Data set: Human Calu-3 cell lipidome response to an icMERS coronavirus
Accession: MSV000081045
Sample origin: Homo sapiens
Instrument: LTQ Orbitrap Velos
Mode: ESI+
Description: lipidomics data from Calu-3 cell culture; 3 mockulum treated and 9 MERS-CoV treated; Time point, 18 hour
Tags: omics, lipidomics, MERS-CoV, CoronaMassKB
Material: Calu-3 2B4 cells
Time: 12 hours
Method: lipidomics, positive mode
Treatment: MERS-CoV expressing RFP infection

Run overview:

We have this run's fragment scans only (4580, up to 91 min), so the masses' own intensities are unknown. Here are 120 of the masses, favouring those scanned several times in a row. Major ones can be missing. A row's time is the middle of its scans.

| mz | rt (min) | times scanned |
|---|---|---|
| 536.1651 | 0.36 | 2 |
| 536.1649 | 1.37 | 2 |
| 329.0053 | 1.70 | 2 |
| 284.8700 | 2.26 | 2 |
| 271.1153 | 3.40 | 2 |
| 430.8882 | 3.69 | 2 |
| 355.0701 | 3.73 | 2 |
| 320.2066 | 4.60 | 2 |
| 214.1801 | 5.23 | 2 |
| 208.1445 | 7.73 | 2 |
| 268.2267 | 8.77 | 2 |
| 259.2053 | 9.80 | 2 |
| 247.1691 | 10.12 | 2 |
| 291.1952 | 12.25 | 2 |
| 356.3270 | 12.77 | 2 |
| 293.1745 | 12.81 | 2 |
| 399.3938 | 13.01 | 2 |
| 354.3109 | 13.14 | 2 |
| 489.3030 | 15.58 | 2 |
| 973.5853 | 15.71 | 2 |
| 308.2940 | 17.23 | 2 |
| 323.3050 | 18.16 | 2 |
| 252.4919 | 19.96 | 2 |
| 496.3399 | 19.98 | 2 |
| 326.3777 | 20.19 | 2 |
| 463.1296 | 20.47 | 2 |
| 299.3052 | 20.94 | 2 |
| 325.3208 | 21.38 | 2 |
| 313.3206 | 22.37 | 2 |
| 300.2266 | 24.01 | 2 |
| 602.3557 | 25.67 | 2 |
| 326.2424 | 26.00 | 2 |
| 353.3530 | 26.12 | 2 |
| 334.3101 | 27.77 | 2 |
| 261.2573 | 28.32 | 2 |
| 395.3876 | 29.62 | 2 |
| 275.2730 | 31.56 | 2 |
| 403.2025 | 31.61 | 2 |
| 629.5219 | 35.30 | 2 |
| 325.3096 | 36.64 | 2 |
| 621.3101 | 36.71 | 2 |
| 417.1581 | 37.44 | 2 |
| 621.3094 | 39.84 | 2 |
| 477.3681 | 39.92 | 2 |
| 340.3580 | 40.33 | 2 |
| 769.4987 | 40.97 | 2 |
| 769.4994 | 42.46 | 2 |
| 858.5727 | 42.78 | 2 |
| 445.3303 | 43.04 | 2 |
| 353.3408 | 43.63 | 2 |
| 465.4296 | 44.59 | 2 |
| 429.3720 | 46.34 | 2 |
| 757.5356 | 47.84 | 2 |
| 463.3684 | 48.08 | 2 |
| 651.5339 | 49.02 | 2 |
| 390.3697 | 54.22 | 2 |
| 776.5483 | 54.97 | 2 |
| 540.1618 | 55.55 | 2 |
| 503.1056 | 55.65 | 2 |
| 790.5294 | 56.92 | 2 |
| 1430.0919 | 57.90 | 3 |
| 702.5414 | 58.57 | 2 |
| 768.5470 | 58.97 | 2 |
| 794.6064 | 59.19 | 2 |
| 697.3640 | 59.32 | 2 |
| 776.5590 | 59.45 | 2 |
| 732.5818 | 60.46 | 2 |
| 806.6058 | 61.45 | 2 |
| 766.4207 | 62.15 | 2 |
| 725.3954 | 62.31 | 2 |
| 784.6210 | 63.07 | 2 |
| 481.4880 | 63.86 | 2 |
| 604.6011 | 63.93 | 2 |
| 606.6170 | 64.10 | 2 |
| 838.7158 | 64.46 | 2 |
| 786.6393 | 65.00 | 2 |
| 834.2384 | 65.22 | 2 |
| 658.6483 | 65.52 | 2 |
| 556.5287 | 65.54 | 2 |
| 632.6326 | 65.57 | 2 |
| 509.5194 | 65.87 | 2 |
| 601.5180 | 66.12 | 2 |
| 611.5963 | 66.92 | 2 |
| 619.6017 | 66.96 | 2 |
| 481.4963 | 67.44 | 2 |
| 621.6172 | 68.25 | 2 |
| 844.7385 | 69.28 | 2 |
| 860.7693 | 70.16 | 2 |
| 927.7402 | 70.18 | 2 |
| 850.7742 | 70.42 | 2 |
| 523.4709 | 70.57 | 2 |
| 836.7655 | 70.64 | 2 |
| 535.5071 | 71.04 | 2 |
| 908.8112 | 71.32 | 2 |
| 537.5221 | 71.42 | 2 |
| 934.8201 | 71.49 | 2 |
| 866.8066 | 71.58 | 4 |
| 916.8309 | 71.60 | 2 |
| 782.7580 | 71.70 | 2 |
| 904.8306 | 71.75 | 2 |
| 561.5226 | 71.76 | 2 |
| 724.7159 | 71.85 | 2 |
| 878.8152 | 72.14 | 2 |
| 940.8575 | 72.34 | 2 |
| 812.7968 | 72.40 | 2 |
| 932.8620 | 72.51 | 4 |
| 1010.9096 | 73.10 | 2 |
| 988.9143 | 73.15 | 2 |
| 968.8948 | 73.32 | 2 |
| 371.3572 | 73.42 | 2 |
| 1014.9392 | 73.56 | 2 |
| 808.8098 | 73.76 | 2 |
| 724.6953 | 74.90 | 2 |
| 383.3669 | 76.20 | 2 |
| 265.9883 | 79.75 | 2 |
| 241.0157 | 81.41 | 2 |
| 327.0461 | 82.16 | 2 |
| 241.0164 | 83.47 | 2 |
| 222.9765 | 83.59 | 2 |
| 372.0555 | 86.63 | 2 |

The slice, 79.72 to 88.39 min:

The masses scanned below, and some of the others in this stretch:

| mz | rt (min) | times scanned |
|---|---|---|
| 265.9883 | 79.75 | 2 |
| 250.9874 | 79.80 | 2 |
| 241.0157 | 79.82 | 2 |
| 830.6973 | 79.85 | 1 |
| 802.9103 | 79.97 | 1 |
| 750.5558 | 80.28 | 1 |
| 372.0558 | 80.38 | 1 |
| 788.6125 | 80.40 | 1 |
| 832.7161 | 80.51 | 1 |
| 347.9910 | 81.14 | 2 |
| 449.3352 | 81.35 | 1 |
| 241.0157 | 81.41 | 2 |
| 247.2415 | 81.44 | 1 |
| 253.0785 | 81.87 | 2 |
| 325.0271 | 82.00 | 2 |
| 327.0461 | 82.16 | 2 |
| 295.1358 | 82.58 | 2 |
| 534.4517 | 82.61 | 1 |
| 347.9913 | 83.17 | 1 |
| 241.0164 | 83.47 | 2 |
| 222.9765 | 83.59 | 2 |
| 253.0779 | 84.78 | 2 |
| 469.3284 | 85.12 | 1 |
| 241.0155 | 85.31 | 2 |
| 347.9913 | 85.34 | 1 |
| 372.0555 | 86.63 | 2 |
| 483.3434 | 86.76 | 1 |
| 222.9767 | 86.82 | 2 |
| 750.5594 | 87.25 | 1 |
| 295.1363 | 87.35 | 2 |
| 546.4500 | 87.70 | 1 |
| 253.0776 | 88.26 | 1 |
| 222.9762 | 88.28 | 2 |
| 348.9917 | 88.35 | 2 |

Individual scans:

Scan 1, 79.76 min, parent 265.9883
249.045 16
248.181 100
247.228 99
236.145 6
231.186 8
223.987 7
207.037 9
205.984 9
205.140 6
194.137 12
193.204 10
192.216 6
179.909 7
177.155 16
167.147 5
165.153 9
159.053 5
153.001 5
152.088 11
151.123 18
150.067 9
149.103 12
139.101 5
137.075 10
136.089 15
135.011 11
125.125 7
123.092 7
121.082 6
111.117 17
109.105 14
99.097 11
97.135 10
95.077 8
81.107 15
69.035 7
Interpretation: Likely inorganic or metal-containing ion. This scan alone may not settle the call.

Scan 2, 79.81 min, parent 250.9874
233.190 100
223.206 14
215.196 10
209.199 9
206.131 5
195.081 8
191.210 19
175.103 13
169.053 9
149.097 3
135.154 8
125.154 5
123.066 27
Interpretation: Likely inorganic or metal-containing ion. This scan alone may not settle the call.

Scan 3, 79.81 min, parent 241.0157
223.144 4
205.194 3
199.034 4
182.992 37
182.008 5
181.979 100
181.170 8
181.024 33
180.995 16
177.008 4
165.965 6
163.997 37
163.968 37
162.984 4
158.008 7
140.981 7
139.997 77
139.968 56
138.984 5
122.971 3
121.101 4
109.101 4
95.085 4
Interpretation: Likely calcium adduct ion: CaC4H13N2O5S+.

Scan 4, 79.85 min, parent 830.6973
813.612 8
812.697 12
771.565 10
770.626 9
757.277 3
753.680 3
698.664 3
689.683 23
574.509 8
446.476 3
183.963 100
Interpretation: Best ion formula, uncertain: C48H97NO7P+. This scan alone may not settle the call.

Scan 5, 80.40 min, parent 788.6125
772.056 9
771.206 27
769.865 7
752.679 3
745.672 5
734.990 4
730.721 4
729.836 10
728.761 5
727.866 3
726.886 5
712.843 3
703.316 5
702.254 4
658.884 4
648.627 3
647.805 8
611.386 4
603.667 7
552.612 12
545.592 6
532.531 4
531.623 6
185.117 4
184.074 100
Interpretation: Level 3: PC 36:1 | C44H86NO8P | [M+H]+.
Peak assignments:
  m/z 184.074 C5H15NO4P+
  m/z 185.117 C10H17O3+

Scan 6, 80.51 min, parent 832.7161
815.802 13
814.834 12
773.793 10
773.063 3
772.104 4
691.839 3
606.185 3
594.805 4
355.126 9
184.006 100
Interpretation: Best ion formula, uncertain: C48H99NO7P+. This scan alone may not settle the call.

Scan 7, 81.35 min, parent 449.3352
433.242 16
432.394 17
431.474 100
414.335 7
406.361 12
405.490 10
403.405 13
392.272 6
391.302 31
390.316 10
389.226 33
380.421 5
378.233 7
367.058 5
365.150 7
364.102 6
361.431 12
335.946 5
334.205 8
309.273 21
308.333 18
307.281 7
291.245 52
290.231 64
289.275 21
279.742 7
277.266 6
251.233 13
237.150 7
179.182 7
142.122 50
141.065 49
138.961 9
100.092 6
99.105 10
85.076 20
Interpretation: Low-mass fragments fit 142.122 C8H16NO+, 141.065 C6H9N2O2+, 85.076 C4H9N2+.

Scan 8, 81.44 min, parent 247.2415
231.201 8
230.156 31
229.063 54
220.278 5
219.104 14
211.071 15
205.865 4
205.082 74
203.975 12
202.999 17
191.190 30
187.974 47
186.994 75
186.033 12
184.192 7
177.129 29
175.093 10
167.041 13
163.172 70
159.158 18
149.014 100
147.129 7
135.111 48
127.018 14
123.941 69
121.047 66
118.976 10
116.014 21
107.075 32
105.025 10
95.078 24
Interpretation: Best ion formula, uncertain: C18H31+. Much of the strong signal is not assigned to this ion.

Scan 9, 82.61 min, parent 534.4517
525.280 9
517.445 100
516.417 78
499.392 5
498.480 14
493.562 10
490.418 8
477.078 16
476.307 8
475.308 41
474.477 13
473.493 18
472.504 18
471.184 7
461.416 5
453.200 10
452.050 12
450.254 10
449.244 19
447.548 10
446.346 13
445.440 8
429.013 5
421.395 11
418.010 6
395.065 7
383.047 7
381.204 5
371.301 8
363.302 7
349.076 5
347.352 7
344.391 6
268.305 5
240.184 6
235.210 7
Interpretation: Best ion formula, uncertain: C33H60NO4+.

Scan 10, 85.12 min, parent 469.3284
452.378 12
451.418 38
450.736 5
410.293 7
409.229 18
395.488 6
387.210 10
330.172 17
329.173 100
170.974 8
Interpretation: Best ion formula, uncertain: C28H46NaO4+.
Peak assignments:
  m/z 329.173 C18H26NaO4+ (loss of C10H20)

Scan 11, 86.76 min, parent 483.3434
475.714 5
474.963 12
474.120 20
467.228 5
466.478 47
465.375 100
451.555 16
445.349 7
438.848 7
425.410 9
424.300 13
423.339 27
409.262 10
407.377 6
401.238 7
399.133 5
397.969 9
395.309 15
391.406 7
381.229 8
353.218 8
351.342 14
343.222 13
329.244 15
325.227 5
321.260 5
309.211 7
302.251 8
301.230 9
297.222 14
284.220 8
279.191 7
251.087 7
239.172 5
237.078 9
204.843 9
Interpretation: Best ion formula, uncertain: C29H48NaO4+. This ion alone may not settle the call.

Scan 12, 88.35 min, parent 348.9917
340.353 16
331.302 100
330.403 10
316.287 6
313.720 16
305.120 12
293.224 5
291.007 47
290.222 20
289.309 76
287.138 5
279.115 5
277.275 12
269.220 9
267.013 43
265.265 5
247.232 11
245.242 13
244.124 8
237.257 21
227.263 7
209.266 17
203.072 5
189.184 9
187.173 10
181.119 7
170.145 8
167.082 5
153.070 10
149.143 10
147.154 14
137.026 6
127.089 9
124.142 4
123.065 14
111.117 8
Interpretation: Low-mass fragments fit 111.117 C8H15+.

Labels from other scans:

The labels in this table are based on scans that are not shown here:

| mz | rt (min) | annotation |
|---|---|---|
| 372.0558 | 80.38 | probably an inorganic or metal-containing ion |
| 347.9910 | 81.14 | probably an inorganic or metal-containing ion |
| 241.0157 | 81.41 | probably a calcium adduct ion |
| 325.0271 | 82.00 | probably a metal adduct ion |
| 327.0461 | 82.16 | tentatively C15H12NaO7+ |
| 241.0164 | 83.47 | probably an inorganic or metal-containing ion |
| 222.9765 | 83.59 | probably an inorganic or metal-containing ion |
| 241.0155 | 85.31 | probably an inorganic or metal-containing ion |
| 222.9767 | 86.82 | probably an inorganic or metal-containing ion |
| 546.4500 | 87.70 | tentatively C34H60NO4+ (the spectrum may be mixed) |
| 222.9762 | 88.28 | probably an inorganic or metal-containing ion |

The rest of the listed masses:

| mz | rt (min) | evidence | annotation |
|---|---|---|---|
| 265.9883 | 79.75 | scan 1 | probably an inorganic or metal-containing ion |
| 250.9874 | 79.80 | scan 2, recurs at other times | probably an inorganic or metal-containing ion (perhaps background, or a peak's tail) |
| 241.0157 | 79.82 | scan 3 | probably a calcium adduct ion |
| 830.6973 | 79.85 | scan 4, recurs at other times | tentatively C48H97NO7P+ (perhaps background, or a peak's tail) |
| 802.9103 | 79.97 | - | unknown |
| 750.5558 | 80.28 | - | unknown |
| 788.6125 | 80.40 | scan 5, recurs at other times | PC 36:1, C44H86NO8P [M+H]+ (perhaps background, or a peak's tail) |
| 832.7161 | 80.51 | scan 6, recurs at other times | tentatively C48H99NO7P+ (perhaps background, or a peak's tail) |
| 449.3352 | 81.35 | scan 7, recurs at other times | unknown (perhaps background, or a peak's tail) |
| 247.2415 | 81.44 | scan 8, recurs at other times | tentatively C18H31+ (the spectrum may be mixed) (perhaps background, or a peak's tail) |
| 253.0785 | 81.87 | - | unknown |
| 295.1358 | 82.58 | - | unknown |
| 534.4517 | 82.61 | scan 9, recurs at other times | tentatively C33H60NO4+ (perhaps background, or a peak's tail) |
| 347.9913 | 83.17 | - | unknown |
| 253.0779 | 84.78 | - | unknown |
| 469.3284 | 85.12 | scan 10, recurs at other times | tentatively C28H46NaO4+ (perhaps background, or a peak's tail) |
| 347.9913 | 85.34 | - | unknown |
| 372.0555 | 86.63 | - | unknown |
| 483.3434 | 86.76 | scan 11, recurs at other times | tentatively C29H48NaO4+ (perhaps background, or a peak's tail) |
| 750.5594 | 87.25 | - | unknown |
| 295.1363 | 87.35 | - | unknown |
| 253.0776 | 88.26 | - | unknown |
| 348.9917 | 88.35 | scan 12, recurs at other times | unknown (perhaps background, or a peak's tail) |